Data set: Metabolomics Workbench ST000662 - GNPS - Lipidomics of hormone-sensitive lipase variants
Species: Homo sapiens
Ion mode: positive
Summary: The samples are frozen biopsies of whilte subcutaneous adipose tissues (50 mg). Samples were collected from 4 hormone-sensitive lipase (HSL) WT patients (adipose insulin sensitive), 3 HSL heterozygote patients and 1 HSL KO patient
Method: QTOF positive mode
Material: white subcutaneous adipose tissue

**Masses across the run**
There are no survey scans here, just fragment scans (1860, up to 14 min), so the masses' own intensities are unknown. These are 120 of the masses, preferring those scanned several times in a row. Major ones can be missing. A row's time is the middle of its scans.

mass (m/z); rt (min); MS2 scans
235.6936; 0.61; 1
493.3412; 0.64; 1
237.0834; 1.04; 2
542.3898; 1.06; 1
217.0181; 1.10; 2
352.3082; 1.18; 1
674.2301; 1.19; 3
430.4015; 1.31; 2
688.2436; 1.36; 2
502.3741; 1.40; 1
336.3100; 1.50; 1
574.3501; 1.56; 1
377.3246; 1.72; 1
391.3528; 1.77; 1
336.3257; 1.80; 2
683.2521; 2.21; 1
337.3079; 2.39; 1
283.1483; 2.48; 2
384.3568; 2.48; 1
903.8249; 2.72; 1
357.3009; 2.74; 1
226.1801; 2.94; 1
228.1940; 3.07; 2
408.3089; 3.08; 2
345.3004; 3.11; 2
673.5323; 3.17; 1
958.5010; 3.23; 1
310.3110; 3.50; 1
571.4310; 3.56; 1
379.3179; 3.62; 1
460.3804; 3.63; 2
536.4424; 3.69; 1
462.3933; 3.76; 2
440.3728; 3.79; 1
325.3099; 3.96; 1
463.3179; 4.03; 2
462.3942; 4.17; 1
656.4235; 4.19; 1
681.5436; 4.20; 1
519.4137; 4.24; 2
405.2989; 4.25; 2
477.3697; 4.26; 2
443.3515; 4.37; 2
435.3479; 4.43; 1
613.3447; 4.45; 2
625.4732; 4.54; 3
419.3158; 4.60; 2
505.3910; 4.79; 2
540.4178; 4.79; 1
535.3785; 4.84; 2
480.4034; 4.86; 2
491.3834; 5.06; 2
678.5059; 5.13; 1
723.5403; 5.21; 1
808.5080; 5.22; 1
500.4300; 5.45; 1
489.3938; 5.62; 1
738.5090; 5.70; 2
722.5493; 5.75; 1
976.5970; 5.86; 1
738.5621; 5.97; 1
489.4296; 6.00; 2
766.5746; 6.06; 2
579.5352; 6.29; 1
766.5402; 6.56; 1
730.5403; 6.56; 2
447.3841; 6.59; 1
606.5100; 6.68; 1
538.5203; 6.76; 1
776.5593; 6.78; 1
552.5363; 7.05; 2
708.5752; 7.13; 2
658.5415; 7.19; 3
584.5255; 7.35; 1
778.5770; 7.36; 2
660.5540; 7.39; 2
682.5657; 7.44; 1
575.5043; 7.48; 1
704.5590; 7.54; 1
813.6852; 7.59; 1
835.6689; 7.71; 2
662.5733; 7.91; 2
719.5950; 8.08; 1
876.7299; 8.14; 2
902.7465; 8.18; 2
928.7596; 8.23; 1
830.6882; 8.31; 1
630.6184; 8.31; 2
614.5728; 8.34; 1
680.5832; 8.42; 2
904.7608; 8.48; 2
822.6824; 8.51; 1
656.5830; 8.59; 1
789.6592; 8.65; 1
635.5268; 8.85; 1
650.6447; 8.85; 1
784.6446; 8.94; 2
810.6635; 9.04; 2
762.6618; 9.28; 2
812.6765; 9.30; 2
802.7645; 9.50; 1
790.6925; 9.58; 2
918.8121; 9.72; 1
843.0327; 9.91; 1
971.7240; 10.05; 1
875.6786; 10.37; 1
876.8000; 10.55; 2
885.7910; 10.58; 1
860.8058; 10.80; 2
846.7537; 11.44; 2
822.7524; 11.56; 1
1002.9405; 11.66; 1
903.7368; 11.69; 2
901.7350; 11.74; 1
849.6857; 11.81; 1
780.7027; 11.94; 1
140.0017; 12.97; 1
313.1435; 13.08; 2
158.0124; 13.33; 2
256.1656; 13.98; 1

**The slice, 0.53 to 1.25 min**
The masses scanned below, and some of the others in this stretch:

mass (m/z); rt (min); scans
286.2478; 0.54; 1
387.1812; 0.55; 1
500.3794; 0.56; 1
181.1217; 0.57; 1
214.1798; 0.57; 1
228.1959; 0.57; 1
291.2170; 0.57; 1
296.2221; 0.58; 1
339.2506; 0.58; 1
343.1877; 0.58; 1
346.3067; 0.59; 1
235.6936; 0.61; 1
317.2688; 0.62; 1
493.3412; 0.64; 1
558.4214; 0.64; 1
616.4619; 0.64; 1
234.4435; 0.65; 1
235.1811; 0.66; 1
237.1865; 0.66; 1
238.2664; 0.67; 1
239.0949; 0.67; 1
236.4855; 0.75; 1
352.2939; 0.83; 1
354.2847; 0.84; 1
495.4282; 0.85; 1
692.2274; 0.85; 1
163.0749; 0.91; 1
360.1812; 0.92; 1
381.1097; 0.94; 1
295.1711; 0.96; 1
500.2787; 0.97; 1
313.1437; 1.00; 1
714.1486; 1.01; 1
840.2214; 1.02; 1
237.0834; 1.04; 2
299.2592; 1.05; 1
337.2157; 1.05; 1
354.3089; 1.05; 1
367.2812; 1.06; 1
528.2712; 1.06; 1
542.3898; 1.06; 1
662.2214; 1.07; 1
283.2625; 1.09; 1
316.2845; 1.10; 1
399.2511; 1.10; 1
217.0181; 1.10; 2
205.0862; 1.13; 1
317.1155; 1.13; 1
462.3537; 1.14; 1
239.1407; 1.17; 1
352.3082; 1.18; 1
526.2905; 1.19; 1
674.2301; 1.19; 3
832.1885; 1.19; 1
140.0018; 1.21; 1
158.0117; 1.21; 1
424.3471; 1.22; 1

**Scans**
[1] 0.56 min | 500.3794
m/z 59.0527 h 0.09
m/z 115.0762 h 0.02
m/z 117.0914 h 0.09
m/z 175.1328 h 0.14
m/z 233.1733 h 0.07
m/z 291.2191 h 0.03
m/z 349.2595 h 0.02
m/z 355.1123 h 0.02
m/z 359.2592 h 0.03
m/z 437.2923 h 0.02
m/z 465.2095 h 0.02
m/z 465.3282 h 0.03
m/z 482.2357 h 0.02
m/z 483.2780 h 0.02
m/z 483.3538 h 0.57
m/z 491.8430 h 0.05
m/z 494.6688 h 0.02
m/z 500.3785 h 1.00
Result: Tentative composition C24H54NO9+. The call may need more than this one scan.
Fragment ions:
  m/z 117.0914 C6H13O2+
  m/z 175.1328 C9H19O3+
  m/z 483.3538 C24H51O9+ loss of NH3
  m/z 500.3785 C24H54NO9+ (precursor)
Ranked candidates for C24H50O9 [M+NH4]+:
  PPG (8), CC(O)COC(C)COC(C)COC(C)COC(C)COC(C)COC(C)COC(C)CO (0.13)
  other (0.87)

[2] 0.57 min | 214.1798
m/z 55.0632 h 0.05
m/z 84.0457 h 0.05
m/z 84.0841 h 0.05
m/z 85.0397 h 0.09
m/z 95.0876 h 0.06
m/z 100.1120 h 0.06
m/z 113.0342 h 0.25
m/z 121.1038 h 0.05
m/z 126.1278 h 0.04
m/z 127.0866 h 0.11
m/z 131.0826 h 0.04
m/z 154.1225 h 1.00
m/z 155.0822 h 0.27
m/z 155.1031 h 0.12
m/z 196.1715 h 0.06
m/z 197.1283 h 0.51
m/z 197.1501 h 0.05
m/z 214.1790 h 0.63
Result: Small ions: 100.1120 C6H14N+.

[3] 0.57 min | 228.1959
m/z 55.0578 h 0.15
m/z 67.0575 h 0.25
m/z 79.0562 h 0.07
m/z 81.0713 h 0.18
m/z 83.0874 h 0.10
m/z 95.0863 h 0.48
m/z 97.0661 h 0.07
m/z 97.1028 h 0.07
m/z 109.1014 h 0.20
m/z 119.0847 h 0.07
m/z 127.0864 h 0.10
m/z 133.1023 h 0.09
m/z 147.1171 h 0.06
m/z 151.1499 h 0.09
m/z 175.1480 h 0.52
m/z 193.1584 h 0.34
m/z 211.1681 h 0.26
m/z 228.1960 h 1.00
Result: The ion is C13H26NO2+. Likely class: Fatty Acyls.
Fragment ions:
  m/z 95.0863 C7H11+
  m/z 109.1014 C8H13+
  m/z 133.1023 C10H13+
  m/z 147.1171 C11H15+
  m/z 175.1480 C13H19+ loss of 2 H2O + NH3
  m/z 193.1584 C13H21O+ loss of H2O + NH3
  m/z 228.1960 C13H26NO2+ (precursor)

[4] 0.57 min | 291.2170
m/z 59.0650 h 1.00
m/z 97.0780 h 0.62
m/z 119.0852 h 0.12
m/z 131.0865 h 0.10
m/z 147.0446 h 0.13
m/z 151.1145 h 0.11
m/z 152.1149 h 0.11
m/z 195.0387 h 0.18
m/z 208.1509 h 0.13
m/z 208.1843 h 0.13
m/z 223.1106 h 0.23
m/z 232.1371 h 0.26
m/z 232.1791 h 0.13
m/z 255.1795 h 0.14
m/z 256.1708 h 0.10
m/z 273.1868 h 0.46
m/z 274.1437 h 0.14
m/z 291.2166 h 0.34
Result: Small ions: 131.0865 C10H11+.

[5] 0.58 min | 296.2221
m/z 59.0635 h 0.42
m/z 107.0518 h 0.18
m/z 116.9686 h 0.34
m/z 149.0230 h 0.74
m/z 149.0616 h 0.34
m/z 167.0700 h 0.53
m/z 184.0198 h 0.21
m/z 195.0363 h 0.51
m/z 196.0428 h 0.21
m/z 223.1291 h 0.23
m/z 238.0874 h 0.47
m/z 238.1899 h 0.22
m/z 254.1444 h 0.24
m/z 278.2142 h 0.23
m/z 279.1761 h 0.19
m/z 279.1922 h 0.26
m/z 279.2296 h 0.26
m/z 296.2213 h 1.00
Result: The ion is C17H30NO3+. Some main peaks are unassigned, so the spectrum may be mixed.

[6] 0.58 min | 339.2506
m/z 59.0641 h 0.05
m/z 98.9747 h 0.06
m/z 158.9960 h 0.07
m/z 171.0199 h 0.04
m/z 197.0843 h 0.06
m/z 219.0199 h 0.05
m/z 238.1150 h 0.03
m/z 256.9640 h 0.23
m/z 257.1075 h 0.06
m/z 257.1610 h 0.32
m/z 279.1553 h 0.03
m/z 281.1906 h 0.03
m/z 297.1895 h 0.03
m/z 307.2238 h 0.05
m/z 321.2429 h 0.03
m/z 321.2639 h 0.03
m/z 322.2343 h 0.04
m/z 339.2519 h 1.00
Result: Tentative composition C18H36NaO4+. Another ion of the same compound would help confirm this.

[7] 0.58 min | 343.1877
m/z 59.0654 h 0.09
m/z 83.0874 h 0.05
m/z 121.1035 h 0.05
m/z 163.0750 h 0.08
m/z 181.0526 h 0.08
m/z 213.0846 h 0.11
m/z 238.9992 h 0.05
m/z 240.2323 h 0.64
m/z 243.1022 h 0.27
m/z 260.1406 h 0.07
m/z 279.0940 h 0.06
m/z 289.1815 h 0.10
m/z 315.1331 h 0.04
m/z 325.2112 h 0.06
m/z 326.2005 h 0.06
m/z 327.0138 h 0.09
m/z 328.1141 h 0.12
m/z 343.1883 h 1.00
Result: Tentative composition C14H32O7P+. The call may need more than this one scan.

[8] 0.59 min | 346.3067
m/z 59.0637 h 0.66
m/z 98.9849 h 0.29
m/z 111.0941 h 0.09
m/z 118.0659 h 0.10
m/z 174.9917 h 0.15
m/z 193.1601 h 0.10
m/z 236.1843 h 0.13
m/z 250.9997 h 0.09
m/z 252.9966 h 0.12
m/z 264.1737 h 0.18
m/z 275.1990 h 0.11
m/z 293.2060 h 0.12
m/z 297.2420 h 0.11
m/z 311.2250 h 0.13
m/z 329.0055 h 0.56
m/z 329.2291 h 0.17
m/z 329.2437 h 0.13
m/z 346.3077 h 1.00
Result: Small ions: 118.0659 C8H8N+.

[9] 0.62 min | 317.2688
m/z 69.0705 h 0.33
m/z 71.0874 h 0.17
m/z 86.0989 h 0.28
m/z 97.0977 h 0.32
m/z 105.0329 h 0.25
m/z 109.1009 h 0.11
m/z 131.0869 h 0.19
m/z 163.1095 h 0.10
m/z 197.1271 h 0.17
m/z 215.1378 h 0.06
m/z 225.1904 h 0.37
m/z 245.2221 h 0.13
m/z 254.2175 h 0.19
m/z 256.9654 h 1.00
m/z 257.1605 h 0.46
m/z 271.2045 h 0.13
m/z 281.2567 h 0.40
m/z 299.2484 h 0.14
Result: C18H37O4+; most likely C18H36O4 as [M+H]+. No structure assigned.

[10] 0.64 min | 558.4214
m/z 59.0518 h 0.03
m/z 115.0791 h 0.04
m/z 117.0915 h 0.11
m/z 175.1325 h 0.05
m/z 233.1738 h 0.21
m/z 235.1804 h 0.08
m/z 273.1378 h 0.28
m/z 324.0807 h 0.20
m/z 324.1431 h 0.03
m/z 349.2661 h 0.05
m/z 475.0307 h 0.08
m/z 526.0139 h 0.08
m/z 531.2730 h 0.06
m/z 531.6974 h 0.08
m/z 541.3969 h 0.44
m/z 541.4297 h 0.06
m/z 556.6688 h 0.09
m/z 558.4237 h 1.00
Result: The ion is C27H60NO10+. A better scan would help confirm this.

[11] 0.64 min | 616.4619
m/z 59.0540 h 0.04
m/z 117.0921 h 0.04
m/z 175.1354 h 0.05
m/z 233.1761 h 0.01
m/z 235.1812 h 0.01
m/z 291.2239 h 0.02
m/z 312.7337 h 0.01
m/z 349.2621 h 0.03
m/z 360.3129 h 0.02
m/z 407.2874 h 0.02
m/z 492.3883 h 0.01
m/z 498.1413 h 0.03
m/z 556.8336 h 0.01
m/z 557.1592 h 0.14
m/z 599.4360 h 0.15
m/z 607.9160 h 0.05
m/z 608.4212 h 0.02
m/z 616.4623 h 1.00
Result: The ion is C30H66NO11+. A better scan would help confirm this.

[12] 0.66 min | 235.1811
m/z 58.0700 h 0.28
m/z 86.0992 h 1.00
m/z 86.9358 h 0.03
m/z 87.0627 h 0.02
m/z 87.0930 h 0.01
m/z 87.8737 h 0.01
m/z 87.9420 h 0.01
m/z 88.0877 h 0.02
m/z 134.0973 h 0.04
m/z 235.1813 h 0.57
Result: The ion is C14H23N2O+. A better scan would help confirm this. Some main peaks are unassigned, so the spectrum may be mixed.

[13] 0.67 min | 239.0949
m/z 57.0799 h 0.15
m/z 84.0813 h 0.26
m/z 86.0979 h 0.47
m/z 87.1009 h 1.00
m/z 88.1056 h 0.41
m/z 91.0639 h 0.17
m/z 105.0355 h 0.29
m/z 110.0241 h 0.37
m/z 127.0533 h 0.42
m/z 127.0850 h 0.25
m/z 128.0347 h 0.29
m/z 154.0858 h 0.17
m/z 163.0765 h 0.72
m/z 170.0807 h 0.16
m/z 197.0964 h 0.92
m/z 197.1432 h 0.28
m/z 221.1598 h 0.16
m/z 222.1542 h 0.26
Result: Small ions: 84.0813 C5H10N+.

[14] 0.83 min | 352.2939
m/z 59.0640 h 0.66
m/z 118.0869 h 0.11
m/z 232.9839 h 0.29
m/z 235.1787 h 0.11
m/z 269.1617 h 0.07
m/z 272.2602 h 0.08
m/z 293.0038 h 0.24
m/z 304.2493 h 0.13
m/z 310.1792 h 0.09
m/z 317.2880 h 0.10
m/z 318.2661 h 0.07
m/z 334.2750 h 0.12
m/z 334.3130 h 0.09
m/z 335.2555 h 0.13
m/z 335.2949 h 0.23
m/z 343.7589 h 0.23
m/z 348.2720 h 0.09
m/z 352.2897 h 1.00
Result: Small ions: 118.0869 C5H12NO2+.

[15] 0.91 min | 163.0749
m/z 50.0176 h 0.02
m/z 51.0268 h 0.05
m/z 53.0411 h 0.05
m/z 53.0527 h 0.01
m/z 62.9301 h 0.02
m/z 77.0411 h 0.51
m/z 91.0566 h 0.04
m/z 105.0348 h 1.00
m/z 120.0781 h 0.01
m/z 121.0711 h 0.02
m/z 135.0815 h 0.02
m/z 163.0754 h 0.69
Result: Tentative composition C10H11O2+. The call may need more than this one scan.
Fragment ions:
  m/z 105.0348 C7H5O+ loss of C3H6O
  m/z 163.0754 C10H11O2+ (precursor)
Ranked candidates for C10H10O2 [M+H]+:
  Allyl benzoate, C=CCOC(=O)c1ccccc1 (0.20)
  Benzoylacetone, CC(=O)CC(=O)c1ccccc1 (0.04)
  cyclopropyl benzoate, O=C(OC1CC1)c1ccccc1 (0.03)
  other (0.73)

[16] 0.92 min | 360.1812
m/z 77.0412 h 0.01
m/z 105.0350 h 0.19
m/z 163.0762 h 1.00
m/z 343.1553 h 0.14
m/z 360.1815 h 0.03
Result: [M+NH4]+ of C20H22O5; a weak lead is Di(propylene glycol) dibenzoate, CC(COCC(C)OC(=O)c1ccccc1)OC(=O)c1ccccc1 or something close to it.
Fragment ions:
  m/z 163.0762 C10H11O2+
  m/z 343.1553 C20H23O5+ loss of NH3
  m/z 360.1815 C20H26NO5+ (precursor)
Ranked candidates for C20H22O5 [M+NH4]+:
  Di(propylene glycol) dibenzoate, CC(COCC(C)OC(=O)c1ccccc1)OC(=O)c1ccccc1 (0.40)
  3-(3-benzoyloxypropoxy)propyl benzoate, O=C(OCCCOCCCOC(=O)c1ccccc1)c1ccccc1 (0.08)
  2-(2-benzoyloxypropoxy)propyl benzoate, CC(COC(=O)c1ccccc1)OCC(C)OC(=O)c1ccccc1 (0.04)
  2-(1-benzoyloxypropan-2-yloxy)propyl benzoate, CC(COC(=O)c1ccccc1)OC(C)COC(=O)c1ccccc1 (0.03)
  other (0.45)

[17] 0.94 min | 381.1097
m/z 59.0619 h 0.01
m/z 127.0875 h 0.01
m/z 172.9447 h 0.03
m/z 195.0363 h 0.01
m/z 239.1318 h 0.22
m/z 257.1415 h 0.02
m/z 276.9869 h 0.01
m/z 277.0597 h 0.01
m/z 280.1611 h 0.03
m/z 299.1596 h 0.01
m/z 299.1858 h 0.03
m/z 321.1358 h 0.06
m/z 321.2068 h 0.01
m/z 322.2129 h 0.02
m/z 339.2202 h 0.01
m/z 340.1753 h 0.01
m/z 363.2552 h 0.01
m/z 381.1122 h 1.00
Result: Elutes with scan 16, and the two masses fit one molecule, C20H22O5, as [M+NH4]+ there and [M+K]+ here. The ion is then C20H22KO5+.

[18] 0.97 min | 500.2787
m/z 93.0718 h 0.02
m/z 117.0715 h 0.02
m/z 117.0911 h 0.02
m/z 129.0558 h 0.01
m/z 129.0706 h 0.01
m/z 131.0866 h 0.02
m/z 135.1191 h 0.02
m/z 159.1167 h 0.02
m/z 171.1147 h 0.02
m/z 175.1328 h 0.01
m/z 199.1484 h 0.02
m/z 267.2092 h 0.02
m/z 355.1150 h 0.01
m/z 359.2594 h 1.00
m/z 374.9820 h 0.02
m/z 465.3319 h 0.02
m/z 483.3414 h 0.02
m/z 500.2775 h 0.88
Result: lysophosphatidylethanolamine; LPE 20:5; C25H42NO7P; [M+H]+.
Fragment ions:
  m/z 359.2594 C23H35O3+
  m/z 500.2775 C25H43NO7P+ (precursor)

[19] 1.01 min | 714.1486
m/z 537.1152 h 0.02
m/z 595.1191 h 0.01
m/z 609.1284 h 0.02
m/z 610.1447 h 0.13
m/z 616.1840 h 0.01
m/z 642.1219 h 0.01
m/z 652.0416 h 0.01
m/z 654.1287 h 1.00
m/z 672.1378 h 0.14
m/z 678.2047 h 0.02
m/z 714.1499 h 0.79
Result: Losses from the precursor: C2H2O to 672.1378, C2H4O2 to 654.1287.

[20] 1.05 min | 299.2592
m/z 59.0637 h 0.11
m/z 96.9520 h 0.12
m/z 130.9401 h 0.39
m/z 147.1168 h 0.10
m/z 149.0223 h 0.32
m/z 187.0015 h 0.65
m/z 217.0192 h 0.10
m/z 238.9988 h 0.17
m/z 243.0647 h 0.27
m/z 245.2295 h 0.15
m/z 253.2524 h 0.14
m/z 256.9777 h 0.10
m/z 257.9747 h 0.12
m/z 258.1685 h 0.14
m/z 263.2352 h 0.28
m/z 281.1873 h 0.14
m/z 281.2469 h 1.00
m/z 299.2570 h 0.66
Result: Tentative composition C18H35O3+. A better scan would help confirm this.

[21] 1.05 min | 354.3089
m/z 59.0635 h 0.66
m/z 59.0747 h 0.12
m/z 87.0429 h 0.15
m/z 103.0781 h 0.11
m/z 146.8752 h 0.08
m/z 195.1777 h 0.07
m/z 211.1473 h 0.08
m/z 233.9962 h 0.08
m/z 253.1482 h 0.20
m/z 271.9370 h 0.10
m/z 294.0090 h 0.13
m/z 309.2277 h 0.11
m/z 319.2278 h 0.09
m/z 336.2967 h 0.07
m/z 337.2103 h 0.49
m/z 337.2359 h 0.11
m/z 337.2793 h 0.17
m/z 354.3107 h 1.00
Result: No confident match or formula.

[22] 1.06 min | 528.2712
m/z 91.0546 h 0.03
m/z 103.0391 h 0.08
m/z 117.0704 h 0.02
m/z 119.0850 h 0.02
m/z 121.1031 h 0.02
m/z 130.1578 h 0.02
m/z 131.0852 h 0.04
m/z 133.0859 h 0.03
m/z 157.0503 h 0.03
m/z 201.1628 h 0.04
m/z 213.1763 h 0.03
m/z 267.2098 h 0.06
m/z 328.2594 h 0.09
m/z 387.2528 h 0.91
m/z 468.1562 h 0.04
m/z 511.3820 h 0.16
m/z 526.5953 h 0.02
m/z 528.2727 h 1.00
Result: Losses from the precursor: C2H8NO4P to 387.2528. Small ions: 103.0391 C4H7O3+.

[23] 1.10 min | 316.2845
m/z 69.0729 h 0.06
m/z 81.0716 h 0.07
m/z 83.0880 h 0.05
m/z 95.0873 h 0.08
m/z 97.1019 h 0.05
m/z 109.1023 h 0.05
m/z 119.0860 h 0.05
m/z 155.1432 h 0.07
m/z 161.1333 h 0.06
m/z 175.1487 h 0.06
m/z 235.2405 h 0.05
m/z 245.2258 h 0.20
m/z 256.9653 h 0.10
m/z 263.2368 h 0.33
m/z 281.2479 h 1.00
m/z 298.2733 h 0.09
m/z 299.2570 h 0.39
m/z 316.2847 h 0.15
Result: C18H38NO3+; most likely C18H34O3 as [M+NH4]+. No structure assigned. Likely class: Fatty Acyls.
Fragment ions:
  m/z 97.1019 C7H13+
  m/z 109.1023 C8H13+
  m/z 119.0860 C9H11+
  m/z 155.1432 C10H19O+
  m/z 161.1333 C12H17+
  m/z 245.2258 C18H29+
  m/z 263.2368 C18H31O+ loss of 2 H2O + NH3
  m/z 281.2479 C18H33O2+ loss of H2O + NH3
  m/z 298.2733 C18H36NO2+ loss of H2O
  m/z 316.2847 C18H38NO3+ (precursor)
Ranked candidates for C18H34O3 [M+NH4]+:
  10-Oxooctadecanoic acid, CCCCCCCCC(=O)CCCCCCCCC(=O)O (0.19)
  FA 18:1+1O, CCCCCCCCC1OC1CCCCCCCC(=O)O (0.13)
  9-Oxooctadecanoic acid, CCCCCCCCCC(=O)CCCCCCCC(=O)O (0.10)
  8-oxo-octadecanoic acid, CCCCCCCCCCC(=O)CCCCCCC(=O)O (0.03)
  12-Oxooctadecanoic acid, CCCCCCC(=O)CCCCCCCCCCC(=O)O (0.03)
  other (0.52)

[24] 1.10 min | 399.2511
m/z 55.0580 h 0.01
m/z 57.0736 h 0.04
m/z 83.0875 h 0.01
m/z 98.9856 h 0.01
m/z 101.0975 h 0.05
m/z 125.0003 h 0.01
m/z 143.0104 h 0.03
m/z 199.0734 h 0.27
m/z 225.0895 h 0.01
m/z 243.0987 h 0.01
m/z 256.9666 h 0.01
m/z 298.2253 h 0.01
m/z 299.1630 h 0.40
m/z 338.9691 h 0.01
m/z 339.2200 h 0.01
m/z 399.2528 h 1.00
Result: [M+H]+, C18H39O7P, CCCCOCCOP(=O)(OCCOCCCC)OCCOCCCC, Tri(butoxyethyl)phosphate [level 2]. Belongs to Organic acids and derivatives / Organic phosphoric acids and derivatives.
Fragment ions:
  m/z 125.0003 C2H6O4P+
  m/z 143.0104 C2H8O5P+
  m/z 199.0734 C6H16O5P+
  m/z 225.0895 C8H18O5P+
  m/z 243.0987 C8H20O6P+
  m/z 299.1630 C12H28O6P+ (*OP(=O)(OCCOCCCC)OCCOCCCC)
  m/z 399.2528 C18H40O7P+ (precursor)

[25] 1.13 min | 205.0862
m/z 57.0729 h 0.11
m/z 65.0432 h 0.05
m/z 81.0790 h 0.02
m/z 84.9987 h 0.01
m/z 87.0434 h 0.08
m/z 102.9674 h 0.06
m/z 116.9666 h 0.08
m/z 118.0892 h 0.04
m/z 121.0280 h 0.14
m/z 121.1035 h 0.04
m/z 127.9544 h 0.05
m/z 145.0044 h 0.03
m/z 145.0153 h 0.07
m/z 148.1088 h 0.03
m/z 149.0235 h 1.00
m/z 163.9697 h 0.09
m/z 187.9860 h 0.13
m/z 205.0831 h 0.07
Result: [M+H-H2O]+ of C12H14O4, probably Monobutyl phthalate, CCCCOC(=O)c1ccccc1C(=O)O. Likely class: Benzene and substituted derivatives.
Fragment ions:
  m/z 87.0434 C4H7O2+
  m/z 121.0280 C7H5O2+ (*c1ccccc1C(=O)O)
  m/z 149.0235 C8H5O3+ (*C(=O)c1ccccc1C(=O)O)
Ranked candidates for C12H14O4 [M+H-H2O]+:
  Monobutyl phthalate, CCCCOC(=O)c1ccccc1C(=O)O (0.75)
  other (0.25)

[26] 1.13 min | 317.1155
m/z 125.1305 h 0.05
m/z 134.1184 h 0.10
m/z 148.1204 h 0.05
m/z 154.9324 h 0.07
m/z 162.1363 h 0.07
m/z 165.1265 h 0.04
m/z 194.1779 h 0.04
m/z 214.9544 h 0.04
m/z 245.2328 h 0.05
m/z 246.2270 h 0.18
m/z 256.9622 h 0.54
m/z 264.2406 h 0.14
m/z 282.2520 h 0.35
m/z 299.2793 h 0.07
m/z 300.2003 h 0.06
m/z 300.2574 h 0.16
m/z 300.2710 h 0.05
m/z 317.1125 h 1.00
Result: Small ions: 134.1184 C6H16NO2+.

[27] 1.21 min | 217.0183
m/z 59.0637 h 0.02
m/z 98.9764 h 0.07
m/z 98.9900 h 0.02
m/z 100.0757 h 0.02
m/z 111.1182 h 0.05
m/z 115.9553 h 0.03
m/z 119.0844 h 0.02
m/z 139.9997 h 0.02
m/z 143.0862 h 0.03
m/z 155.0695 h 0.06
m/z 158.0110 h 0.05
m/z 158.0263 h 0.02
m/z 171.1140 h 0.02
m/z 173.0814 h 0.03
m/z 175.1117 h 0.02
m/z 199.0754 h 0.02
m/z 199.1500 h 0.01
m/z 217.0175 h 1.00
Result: Unknown.

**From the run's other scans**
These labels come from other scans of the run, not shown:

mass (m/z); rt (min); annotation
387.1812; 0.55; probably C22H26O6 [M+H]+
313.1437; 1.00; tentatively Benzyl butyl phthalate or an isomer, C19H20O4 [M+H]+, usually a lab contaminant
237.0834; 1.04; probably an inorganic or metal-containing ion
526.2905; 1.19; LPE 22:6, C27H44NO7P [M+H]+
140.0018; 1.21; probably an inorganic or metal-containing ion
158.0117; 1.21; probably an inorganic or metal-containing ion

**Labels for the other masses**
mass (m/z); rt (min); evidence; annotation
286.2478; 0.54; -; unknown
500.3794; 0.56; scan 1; tentatively C24H54NO9+
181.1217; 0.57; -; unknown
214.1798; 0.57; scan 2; unknown
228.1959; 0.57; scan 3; C13H26NO2+
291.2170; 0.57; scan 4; unknown
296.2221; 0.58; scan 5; probably C17H30NO3+ (the spectrum may be mixed)
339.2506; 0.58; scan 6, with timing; probably [M+Na]+ of the molecule that gives 317.2688 (C18H36O4)
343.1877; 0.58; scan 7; tentatively C14H32O7P+
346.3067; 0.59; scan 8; unknown
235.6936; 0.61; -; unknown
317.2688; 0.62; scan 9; probably C18H36O4 [M+H]+
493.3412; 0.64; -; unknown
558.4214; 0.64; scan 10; probably C27H60NO10+
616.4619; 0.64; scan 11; probably C30H66NO11+
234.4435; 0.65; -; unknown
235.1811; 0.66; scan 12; probably C14H23N2O+ (the spectrum may be mixed)
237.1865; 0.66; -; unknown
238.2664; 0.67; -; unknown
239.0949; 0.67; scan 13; unknown
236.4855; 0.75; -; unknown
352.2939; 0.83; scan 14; unknown
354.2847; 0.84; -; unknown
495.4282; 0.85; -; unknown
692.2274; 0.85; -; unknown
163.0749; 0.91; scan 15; tentatively C10H11O2+
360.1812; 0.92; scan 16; tentatively Di(propylene glycol) dibenzoate or an isomer, C20H22O5 [M+NH4]+, usually a lab contaminant
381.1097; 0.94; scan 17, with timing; probably [M+K]+ of the molecule that gives 360.1812 (tentatively Di(propylene glycol) dibenzoate or an isomer), usually a lab contaminant
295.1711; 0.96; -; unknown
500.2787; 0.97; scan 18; LPE 20:5, C25H42NO7P [M+H]+
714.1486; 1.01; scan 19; unknown
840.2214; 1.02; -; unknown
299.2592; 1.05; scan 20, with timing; probably [M+H]+ of the molecule that gives 316.2845 (C18H34O3)
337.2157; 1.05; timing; probably [M+K]+ of the molecule that gives 316.2845 (C18H34O3)
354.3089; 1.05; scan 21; unknown
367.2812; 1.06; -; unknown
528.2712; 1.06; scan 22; unknown
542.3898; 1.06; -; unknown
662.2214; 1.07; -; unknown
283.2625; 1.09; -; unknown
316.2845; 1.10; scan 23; probably C18H34O3 [M+NH4]+
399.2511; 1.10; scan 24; putatively Tri(butoxyethyl)phosphate, C18H39O7P [M+H]+, usually a lab contaminant
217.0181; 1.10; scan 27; unknown
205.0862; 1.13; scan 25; likely Monobutyl phthalate, C12H14O4 [M+H-H2O]+, usually a lab contaminant
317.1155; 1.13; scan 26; unknown
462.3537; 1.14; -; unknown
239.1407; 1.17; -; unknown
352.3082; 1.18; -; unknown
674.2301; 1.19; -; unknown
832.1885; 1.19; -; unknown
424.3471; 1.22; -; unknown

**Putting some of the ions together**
- At 0.62 min, 2 masses probably come from one molecule, C18H36O4: 317.2688 [M+H]+ and 339.2506 [M+Na]+.
- At 0.92 min, 2 masses probably come from one molecule, tentatively Di(propylene glycol) dibenzoate or an isomer (C20H22O5), usually a lab contaminant: 360.1812 [M+NH4]+ and 381.1097 [M+K]+.
- At 1.10 min, 3 masses probably come from one molecule, C18H34O3: 316.2845 [M+NH4]+, 299.2592 [M+H]+ and 337.2157 [M+K]+.